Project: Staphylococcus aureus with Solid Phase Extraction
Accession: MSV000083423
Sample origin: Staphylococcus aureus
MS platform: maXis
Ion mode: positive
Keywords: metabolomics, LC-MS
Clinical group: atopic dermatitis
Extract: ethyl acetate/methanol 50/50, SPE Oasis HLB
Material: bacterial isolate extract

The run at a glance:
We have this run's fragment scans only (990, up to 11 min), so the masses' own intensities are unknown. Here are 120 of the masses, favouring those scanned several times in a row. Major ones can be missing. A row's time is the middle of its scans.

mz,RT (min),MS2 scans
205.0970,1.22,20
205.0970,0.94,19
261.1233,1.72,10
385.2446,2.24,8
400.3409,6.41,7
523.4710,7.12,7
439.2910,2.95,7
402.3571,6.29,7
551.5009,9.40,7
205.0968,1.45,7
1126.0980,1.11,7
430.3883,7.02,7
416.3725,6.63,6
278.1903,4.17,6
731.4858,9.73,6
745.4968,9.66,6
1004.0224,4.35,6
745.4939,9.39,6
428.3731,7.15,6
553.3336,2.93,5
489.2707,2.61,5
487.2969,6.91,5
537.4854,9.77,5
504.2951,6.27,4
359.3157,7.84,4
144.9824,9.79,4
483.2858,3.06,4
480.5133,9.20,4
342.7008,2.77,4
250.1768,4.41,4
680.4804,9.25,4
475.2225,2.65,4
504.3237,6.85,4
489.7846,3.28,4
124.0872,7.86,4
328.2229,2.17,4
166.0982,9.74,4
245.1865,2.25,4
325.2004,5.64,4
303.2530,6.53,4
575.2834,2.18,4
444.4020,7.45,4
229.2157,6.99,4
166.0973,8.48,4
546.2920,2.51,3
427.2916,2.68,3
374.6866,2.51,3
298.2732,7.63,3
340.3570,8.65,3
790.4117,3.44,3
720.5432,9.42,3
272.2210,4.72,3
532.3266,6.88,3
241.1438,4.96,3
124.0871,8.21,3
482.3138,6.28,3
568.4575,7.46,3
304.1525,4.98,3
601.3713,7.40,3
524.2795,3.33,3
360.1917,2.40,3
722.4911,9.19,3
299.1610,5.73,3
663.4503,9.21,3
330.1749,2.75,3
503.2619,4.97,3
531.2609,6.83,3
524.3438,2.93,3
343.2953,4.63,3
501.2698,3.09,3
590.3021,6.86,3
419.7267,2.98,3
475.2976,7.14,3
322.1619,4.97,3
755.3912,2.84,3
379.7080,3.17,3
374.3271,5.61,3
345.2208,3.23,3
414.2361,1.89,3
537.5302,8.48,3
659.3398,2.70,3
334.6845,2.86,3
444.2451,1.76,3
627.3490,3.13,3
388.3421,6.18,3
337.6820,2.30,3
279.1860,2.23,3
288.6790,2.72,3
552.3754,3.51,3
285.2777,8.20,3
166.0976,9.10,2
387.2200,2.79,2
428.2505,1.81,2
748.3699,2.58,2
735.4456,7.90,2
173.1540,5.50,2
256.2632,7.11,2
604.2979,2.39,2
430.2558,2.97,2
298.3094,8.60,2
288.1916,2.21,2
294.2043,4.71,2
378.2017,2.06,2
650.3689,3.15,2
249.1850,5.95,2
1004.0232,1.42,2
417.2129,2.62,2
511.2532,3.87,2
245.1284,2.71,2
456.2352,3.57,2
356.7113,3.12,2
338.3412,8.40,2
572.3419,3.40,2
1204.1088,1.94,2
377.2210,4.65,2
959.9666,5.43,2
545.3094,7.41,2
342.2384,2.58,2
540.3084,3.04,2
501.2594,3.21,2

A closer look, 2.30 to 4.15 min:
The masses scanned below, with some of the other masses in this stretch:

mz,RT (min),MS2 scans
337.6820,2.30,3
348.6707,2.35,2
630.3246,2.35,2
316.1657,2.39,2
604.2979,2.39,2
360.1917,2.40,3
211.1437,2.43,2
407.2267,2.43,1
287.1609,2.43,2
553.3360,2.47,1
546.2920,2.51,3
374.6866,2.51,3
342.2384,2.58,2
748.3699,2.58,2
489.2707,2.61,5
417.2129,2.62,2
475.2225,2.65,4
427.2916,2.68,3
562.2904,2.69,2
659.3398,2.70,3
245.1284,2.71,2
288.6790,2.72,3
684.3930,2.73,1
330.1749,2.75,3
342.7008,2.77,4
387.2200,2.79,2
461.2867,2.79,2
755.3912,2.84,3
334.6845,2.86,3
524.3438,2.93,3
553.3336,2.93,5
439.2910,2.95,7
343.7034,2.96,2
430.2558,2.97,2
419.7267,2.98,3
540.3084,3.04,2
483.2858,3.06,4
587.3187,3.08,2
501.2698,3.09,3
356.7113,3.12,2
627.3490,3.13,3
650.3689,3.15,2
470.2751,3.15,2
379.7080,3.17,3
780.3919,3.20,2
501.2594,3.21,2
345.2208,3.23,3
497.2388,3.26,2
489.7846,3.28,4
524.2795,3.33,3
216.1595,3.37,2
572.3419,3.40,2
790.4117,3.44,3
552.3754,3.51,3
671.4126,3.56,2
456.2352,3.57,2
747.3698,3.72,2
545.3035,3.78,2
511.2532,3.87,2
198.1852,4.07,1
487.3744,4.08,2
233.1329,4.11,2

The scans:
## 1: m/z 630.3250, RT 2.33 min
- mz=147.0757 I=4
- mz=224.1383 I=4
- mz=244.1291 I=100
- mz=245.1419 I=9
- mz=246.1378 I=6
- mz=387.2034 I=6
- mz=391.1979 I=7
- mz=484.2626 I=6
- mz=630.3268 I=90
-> Ion C30H44N7O8+, likely [M+H]+ of C30H43N7O8; structure open. (p = 0.91). Likely class: Polypeptides. This scan alone may not settle the call.
Candidates for C30H43N7O8 [M+H]+, with the chance of each: 0.21 NCCCCC(NC(=O)C1CCC(=O)N1)C(=O)NC(Cc1ccccc1)C(=O)N1CCCC1C(=O)NC(CCC(N)=O)C(=O)O (in silico); 0.79 not listed
Fragment ions: 147.0757: C5H11N2O3+; 224.1383: C11H18N3O2+; 630.3268: C30H44N7O8+ (precursor)

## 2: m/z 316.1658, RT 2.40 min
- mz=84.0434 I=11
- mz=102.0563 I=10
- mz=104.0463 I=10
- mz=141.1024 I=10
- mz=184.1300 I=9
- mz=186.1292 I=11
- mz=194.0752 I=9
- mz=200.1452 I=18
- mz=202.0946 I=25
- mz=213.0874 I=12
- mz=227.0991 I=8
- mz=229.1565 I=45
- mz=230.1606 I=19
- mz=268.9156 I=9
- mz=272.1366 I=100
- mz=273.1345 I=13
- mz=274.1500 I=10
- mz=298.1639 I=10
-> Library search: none. Candidate ion formulas, none certain: C17H22N3O3+, score 0.33. Fragments with one fitting formula: 102.0563 C4H8NO2+.

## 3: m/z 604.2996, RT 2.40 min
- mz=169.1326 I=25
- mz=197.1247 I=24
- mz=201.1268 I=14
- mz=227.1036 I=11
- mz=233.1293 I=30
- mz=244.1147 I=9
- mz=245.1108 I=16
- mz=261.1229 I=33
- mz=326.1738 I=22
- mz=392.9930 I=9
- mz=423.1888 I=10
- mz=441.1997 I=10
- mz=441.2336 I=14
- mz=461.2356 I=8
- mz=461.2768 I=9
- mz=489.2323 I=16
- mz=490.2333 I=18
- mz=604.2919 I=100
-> Best ion formula, uncertain: C29H42N5O9+. (p = 0.58).
Candidates for C29H41N5O9 [M+H]+, with the chance of each: 0.38 beta-casochemotide-1, CC(C)C(NC(=O)C1CCCN1C(=O)C(N)Cc1ccc(O)cc1)C(=O)NC(CCC(=O)O)C(=O)N1CCCC1C(=O)O; 0.62 not listed
Fragment ions: 169.1326: C9H17N2O+; 197.1247: C5H17N4O4+; 201.1268: C14H17O+; 261.1229: C14H17N2O3+; 326.1738: C20H24NO3+; 461.2356: C23H33N4O6+; 489.2323: C24H33N4O7+; 604.2919: C29H42N5O9+ (precursor)

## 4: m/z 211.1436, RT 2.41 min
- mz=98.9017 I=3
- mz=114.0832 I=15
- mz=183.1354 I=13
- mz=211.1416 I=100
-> The ion is C11H19N2O2+. This scan alone may not settle the call.

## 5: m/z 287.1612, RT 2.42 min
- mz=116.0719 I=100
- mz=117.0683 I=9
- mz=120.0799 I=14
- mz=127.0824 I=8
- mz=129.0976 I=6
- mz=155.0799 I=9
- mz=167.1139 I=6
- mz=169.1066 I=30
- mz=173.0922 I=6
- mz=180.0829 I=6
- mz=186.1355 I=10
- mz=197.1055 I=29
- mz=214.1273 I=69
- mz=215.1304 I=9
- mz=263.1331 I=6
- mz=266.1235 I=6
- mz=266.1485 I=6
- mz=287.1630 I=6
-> Best ion formula, uncertain: C13H23N2O5+. This scan alone may not settle the call. (p = 0.73).
Fragment ions: 116.0719: C5H10NO2+; 117.0683: C9H9+; 120.0799: C8H10N+; 155.0799: C7H11N2O2+; 173.0922: C7H13N2O3+; 197.1055: C13H13N2+

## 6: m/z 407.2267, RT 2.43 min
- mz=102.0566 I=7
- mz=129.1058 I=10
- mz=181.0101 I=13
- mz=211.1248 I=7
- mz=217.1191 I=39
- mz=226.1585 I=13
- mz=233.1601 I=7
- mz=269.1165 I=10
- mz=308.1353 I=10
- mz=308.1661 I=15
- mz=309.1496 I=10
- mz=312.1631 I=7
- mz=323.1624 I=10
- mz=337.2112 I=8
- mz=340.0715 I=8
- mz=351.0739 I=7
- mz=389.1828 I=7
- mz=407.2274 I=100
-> Ion C18H32N4NaO5+, likely [M+Na]+ of C18H32N4O5; structure open. (p = 0.91). Likely class: Polypeptides. Another ion of the same compound would help confirm this.
Fragment ions: 226.1585: C16H20N+; 309.1496: C12H22N4NaO4+ loss of C6H10O; 323.1624: C16H23N2O5+; 407.2274: C18H32N4NaO5+ (precursor)

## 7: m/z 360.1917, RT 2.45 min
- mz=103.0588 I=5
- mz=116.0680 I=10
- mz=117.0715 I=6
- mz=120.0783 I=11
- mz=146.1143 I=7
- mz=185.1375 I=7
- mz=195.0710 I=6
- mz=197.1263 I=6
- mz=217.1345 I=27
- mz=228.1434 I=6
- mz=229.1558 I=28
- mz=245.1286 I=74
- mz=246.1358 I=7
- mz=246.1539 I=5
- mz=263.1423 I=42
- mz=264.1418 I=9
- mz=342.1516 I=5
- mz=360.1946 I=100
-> Tentatively Pro-Phe-Pro, O=C(NC(Cc1ccccc1)C(=O)N1CCCC1C(=O)O)C1CCCN1 or a related isomer (C19H25N3O4, [M+H]+). (p = 0.65). Likely class: Polypeptides.
Fragment ions: 197.1263: C10H17N2O2+; 217.1345: C13H17N2O+; 245.1286: C14H17N2O2+; 360.1946: C19H26N3O4+ (precursor)

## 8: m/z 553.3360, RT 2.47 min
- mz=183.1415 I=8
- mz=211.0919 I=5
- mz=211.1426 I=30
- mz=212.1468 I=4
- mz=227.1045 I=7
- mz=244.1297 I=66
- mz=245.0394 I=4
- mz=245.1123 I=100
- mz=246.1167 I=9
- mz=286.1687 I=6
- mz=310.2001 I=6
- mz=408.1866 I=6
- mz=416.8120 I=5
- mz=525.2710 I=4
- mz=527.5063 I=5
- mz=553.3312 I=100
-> Best ion formula, uncertain: C26H45N6O7+. This scan alone may not settle the call. (p = 0.73).
Candidates for C26H44N6O7 [M+H]+, with the chance of each: 0.24 CC(C)CC(N)C(=O)N1CCCC1C(=O)NC(C(=O)N1CCCC1C(=O)NC(CCC(N)=O)C(=O)O)C(C)C; 0.76 not listed
Fragment ions: 211.1426: C11H19N2O2+; 286.1687: C8H24N5O6+; 310.2001: C17H28NO4+; 408.1866: C18H26N5O6+; 553.3312: C26H45N6O7+ (precursor)

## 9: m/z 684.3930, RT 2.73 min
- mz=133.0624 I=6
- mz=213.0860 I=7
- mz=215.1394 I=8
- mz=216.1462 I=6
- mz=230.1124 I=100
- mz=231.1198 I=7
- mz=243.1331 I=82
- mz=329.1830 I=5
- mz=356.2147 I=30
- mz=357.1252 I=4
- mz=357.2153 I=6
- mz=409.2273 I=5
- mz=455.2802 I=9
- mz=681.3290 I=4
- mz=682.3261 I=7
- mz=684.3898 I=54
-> Ion C31H54N7O10+, likely [M+H]+ of C31H53N7O10; structure open. (p = 0.91). Likely class: Carboxylic acids and derivatives.
Fragment ions: 215.1394: C10H19N2O3+; 684.3898: C31H54N7O10+ (precursor)

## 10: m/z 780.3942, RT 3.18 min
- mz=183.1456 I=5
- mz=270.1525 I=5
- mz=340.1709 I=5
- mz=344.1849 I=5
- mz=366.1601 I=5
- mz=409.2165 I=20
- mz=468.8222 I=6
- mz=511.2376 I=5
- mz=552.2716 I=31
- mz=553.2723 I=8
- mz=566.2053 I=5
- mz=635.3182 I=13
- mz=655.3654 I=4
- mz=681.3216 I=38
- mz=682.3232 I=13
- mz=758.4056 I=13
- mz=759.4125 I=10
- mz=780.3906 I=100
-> Best ion formula, uncertain: C37H55N7NaO10+. Another ion of the same compound would help confirm this. (p = 0.60).
Fragment ions: 183.1456: C8H20N2NaO+; 780.3906: C37H55N7NaO10+ (precursor)

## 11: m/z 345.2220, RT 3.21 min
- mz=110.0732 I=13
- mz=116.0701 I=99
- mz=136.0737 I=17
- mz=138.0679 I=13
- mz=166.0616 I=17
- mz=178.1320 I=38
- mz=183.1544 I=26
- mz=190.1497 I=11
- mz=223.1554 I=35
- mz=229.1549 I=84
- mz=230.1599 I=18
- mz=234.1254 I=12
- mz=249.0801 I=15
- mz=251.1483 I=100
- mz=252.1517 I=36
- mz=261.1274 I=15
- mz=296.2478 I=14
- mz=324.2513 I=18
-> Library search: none. Formula: undetermined. Fragments with one fitting formula: 116.0701 C5H10NO2+.

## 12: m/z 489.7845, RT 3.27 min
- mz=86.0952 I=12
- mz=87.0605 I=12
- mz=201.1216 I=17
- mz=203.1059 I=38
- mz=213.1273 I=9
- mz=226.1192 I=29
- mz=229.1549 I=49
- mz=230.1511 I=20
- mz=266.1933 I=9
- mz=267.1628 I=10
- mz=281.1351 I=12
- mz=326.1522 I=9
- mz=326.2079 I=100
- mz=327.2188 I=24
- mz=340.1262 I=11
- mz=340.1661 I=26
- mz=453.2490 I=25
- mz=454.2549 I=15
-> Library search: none. Formula: undetermined. Fragments with one fitting formula: 86.0952 C5H12N+.

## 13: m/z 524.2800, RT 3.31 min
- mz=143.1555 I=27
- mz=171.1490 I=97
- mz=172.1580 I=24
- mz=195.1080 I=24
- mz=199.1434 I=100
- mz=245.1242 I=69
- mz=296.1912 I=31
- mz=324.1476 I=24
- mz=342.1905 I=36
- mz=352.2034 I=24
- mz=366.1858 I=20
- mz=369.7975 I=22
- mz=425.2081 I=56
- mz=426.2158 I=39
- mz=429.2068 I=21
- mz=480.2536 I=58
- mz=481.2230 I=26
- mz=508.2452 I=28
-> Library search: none. Formula: undetermined. Fragments with one fitting formula: 143.1555 C8H19N2+.

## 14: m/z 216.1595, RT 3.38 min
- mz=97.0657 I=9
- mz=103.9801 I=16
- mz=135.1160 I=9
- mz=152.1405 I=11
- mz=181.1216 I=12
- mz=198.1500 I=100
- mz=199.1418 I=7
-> Ion C11H22NO3+, likely [M+H]+ of C11H21NO3; structure open. (p = 0.92).
Fragment ions: 97.0657: C6H9O+; 135.1160: C10H15+; 181.1216: C11H17O2+ loss of H2O + NH3; 198.1500: C11H20NO2+ loss of H2O

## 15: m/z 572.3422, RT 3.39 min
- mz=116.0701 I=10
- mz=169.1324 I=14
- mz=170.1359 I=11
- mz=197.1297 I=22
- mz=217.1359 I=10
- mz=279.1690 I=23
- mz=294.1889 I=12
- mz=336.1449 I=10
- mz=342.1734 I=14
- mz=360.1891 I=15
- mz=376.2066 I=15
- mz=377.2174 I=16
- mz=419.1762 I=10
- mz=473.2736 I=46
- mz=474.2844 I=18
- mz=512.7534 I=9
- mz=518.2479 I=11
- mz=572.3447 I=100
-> Tentatively CC(C)CC(NC(=O)C(Cc1ccccc1)NC(=O)C1CCCN1C(=O)C1CCCN1C(=O)C(N)C(C)C)C(=O)O or a related isomer (C30H45N5O6, [M+H]+). This scan alone may not settle the call. (p = 0.51).
Candidates for C30H45N5O6 [M+H]+, with the chance of each: 0.27 CC(C)CC(NC(=O)C(Cc1ccccc1)NC(=O)C1CCCN1C(=O)C1CCCN1C(=O)C(N)C(C)C)C(=O)O; 0.03 CCC(C)C(NC(=O)C(Cc1ccccc1)NC(=O)C1CCCN1C(=O)C1CCCN1C(=O)C(N)C(C)C)C(=O)O (in silico); 0.70 not listed
Fragment ions: 116.0701: C5H10NO2+; 169.1324: C9H17N2O+; 279.1690: C15H23N2O3+; 336.1449: C17H22NO6+; 342.1734: C14H24N5O5+; 376.2066: C21H30NO5+; 473.2736: C25H37N4O5+ loss of C5H9NO; 572.3447: C30H46N5O6+ (precursor)

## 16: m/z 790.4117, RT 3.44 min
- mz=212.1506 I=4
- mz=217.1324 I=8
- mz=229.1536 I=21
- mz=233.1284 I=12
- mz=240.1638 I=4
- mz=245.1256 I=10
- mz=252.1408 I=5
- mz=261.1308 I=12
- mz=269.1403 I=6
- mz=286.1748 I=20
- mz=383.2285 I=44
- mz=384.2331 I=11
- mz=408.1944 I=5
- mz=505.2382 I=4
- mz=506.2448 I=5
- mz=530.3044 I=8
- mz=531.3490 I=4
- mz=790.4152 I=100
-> Likely CCC(C)C(NC(=O)C1CCCN1C(=O)CNC(=O)C1CCCN1C(=O)C(Cc1ccccc1)NC(=O)C1CCCN1C(=O)C(N)Cc1ccc(O)cc1)C(=O)O or a close isomer (C41H55N7O9, [M+H]+). (p = 0.71).
Fragment ions: 212.1506: C9H18N5O+; 217.1324: C13H17N2O+; 229.1536: C11H21N2O3+; 233.1284: C13H17N2O2+; 240.1638: C7H22N5O4+; 790.4152: C41H56N7O9+ (precursor)

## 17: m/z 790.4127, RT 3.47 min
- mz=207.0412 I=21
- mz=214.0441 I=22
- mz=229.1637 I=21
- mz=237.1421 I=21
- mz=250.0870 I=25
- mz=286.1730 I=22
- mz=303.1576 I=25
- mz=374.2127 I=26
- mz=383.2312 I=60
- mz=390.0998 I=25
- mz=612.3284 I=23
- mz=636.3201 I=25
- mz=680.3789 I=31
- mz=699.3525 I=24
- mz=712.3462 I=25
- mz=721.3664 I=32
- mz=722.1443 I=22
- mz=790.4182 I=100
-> Tentatively CCC(C)C(NC(=O)C1CCCN1C(=O)CNC(=O)C1CCCN1C(=O)C(Cc1ccccc1)NC(=O)C1CCCN1C(=O)C(N)Cc1ccc(O)cc1)C(=O)O or a related isomer (C41H55N7O9, [M+H]+). This scan alone may not settle the call. (p = 0.64).
Fragment ions: 229.1637: C10H21N4O2+; 237.1421: C9H21N2O5+; 699.3525: C38H47N6O7+ loss of C3H9NO2; 712.3462: C38H46N7O7+; 790.4182: C41H56N7O9+ (precursor)

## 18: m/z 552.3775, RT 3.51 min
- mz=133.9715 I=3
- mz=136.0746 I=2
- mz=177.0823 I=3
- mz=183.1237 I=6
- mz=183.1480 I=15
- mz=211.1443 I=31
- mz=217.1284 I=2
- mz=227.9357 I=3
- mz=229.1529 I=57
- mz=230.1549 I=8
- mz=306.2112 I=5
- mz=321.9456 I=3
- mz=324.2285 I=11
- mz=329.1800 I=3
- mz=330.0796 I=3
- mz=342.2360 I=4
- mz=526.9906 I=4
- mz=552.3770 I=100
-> Ion C28H50N5O6+, likely [M+H]+ of C28H49N5O6; structure open. (p = 0.77).
Candidates for C28H49N5O6 [M+H]+, with the chance of each: 0.15 CC(C)CC(N)C(=O)N1CCCC1C(=O)NC(CC(C)C)C(=O)N1CCCC1C(=O)NC(CC(C)C)C(=O)O; 0.03 CCC(C)C(N)C(=O)N1CCCC1C(=O)NC(C(=O)N1CCCC1C(=O)NC(C(=O)O)C(C)CC)C(C)CC (in silico); 0.82 not listed
Fragment ions: 133.9715: C2NO6+; 136.0746: C8H10NO+; 183.1237: C8H15N4O+; 183.1480: C10H19N2O+; 211.1443: C11H19N2O2+; 217.1284: C8H17N4O3+; 229.1529: C11H21N2O3+; 306.2112: C12H28N5O4+; 324.2285: C17H30N3O3+; 329.1800: C14H25N4O5+; 552.3770: C28H50N5O6+ (precursor)

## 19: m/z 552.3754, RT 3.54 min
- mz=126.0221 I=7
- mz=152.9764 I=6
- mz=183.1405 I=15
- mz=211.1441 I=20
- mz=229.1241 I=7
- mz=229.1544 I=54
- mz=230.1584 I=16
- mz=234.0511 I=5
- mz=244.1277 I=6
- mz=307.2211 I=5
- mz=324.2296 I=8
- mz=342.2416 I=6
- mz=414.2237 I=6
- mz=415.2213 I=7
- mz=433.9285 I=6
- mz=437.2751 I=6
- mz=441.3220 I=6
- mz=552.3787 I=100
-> Ion C28H50N5O6+, likely [M+H]+ of C28H49N5O6; structure open. (p = 0.88). Likely class: Carboxylic acids and derivatives. This scan alone may not settle the call.
Candidates for C28H49N5O6 [M+H]+, with the chance of each: 0.13 CCC(C)C(N)C(=O)N1CCCC1C(=O)NC(C(=O)N1CCCC1C(=O)NC(C(=O)O)C(C)CC)C(C)CC (in silico); 0.04 CC(C)CC(N)C(=O)N1CCCC1C(=O)NC(CC(C)C)C(=O)N1CCCC1C(=O)NC(CC(C)C)C(=O)O; 0.83 not listed
Fragment ions: 211.1441: C11H19N2O2+; 229.1544: C11H21N2O3+; 234.0511: C10H8N3O4+; 244.1277: C10H18N3O4+; 307.2211: C14H31N2O5+; 324.2296: C17H30N3O3+; 342.2416: C22H32NO2+; 552.3787: C28H50N5O6+ (precursor)

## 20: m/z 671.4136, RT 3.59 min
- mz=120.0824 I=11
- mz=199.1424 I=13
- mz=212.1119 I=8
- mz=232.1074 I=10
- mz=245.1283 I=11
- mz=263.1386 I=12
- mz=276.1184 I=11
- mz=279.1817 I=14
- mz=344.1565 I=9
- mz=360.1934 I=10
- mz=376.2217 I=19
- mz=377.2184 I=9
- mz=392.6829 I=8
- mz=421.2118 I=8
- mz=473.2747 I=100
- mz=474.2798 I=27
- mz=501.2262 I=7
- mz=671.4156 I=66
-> Tentatively CC(C)CC(NC(=O)C(Cc1ccccc1)NC(=O)C1CCCN1C(=O)C1CCCN1C(=O)C(NC(=O)C(N)C(C)C)C(C)C)C(=O)O or a related isomer (C35H54N6O7, [M+H]+). (p = 0.52). Likely class: Polypeptides. This scan alone may not settle the call.
Fragment ions: 199.1424: C10H19N2O2+; 232.1074: C12H14N3O2+; 245.1283: C14H17N2O2+; 263.1386: C14H19N2O3+; 276.1184: C10H18N3O6+; 421.2118: C25H29N2O4+; 671.4156: C35H55N6O7+ (precursor)

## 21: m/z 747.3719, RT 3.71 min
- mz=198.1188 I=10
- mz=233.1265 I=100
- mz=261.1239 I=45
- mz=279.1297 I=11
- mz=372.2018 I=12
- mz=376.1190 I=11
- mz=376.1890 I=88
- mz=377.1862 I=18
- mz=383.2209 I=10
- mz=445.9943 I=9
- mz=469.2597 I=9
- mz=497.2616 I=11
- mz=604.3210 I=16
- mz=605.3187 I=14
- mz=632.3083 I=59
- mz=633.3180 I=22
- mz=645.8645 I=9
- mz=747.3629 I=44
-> Ion C39H51N6O9+, likely [M+H]+ of C39H50N6O9; structure open. This scan alone may not settle the call. (p = 0.84).
Fragment ions: 233.1265: C13H17N2O2+; 632.3083: C34H42N5O7+; 747.3629: C39H51N6O9+ (precursor)

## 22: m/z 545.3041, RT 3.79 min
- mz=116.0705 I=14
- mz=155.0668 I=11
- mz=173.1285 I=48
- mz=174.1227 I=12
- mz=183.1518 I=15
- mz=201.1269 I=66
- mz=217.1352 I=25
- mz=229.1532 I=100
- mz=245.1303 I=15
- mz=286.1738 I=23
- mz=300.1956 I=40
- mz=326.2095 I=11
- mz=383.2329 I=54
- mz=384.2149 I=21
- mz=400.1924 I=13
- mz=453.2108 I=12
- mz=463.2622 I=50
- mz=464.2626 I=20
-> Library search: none. Candidate ion formulas, none certain: C30H45N2O5S+, score 0.09. Fragments with one fitting formula: 116.0705 C5H10NO2+.

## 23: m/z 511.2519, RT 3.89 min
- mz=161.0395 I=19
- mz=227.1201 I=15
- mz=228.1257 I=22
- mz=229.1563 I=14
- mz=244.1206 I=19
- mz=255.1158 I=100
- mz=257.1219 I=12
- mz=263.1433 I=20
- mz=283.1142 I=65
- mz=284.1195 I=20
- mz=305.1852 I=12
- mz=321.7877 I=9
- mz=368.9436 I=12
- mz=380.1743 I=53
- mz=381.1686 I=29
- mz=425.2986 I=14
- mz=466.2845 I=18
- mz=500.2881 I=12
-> Ion C27H35N4O6+, likely [M+H]+ of C27H34N4O6; structure open. This scan alone may not settle the call. (p = 0.90).
Fragment ions: 255.1158: C20H15+; 263.1433: C19H19O+; 283.1142: C14H19O6+; 305.1852: C17H25N2O3+; 380.1743: C25H22N3O+

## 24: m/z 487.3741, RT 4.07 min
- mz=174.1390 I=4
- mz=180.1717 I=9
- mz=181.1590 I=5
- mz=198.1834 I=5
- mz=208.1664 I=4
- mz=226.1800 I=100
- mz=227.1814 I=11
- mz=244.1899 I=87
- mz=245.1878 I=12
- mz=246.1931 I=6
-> The ion is C26H51N2O6+. (p = 0.97).
Fragment ions: 181.1590: C12H21O+; 198.1834: C12H24NO+; 208.1664: C13H22NO+; 226.1800: C13H24NO2+; 244.1899: C13H26NO3+

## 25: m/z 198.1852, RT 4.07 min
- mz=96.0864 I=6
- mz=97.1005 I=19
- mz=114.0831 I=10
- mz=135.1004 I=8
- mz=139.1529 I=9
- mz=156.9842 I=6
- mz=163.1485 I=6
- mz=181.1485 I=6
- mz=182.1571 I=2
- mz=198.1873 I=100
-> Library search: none. Formula: undetermined. Precursor loses H2O + NH3 to 163.1485. Fragments with one fitting formula: 97.1005 C7H13+.

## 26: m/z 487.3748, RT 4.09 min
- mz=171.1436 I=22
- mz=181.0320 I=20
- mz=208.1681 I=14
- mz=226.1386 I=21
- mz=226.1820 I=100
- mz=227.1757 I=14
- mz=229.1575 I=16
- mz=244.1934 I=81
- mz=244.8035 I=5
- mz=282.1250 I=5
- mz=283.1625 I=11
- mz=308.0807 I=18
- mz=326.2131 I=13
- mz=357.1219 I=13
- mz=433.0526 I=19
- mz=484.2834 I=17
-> The ion is C26H51N2O6+. Another ion of the same compound would help confirm this.

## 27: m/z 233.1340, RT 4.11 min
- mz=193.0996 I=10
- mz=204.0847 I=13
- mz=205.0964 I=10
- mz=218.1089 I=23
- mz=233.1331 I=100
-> The ion is C18H17+. This scan alone may not settle the call. (p = 0.92).
Fragment ions: 193.0996: C15H13+ loss of C3H4; 233.1331: C18H17+ (precursor)

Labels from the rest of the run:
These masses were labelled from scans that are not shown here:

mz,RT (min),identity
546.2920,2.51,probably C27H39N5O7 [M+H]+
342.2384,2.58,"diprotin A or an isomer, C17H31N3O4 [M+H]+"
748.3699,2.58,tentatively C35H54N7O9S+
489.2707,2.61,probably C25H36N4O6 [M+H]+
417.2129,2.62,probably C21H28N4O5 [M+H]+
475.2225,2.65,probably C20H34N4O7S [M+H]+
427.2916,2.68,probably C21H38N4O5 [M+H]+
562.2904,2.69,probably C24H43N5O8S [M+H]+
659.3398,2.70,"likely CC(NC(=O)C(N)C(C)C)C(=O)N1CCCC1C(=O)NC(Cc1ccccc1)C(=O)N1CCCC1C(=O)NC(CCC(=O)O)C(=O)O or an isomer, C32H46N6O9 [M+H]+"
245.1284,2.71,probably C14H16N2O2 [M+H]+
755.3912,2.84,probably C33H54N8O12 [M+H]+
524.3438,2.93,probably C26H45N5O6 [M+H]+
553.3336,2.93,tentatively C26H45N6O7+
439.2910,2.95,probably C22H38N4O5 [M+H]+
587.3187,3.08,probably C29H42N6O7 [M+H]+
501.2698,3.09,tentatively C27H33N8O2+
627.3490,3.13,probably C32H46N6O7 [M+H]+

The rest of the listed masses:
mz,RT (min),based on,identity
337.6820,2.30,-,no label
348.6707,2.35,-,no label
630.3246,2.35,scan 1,probably C30H43N7O8 [M+H]+
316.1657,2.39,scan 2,no label
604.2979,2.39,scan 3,tentatively C29H42N5O9+
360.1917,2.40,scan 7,"tentatively Pro-Phe-Pro or an isomer, C19H25N3O4 [M+H]+"
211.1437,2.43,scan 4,probably C11H19N2O2+
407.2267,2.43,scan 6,probably C18H32N4O5 [M+Na]+
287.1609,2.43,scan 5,tentatively C13H23N2O5+
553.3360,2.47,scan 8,tentatively C26H45N6O7+
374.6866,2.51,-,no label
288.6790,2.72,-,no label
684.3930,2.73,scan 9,probably C31H53N7O10 [M+H]+
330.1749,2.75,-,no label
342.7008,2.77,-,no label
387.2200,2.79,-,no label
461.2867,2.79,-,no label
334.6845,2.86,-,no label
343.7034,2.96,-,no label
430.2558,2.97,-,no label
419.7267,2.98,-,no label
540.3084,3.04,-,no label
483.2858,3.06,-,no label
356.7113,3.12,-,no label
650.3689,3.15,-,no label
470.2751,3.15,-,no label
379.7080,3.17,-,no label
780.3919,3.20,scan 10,tentatively C37H55N7NaO10+
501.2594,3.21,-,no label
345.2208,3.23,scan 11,no label
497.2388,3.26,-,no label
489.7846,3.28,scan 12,no label
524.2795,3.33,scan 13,no label
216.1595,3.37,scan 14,probably C11H21NO3 [M+H]+
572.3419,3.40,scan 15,"tentatively CC(C)CC(NC(=O)C(Cc1ccccc1)NC(=O)C1CCCN1C(=O)C1CCCN1C(=O)C(N)C(C)C)C(=O)O or an isomer, C30H45N5O6 [M+H]+"
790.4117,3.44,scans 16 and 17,"likely CCC(C)C(NC(=O)C1CCCN1C(=O)CNC(=O)C1CCCN1C(=O)C(Cc1ccccc1)NC(=O)C1CCCN1C(=O)C(N)Cc1ccc(O)cc1)C(=O)O or an isomer, C41H55N7O9 [M+H]+"
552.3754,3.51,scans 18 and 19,probably C28H49N5O6 [M+H]+
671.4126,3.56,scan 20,"tentatively CC(C)CC(NC(=O)C(Cc1ccccc1)NC(=O)C1CCCN1C(=O)C1CCCN1C(=O)C(NC(=O)C(N)C(C)C)C(C)C)C(=O)O or an isomer, C35H54N6O7 [M+H]+"
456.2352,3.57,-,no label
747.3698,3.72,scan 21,probably C39H50N6O9 [M+H]+
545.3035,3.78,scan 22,no label
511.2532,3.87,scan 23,probably C27H34N4O6 [M+H]+
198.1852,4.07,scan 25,no label
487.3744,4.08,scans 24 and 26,C26H51N2O6+
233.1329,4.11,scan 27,probably C18H17+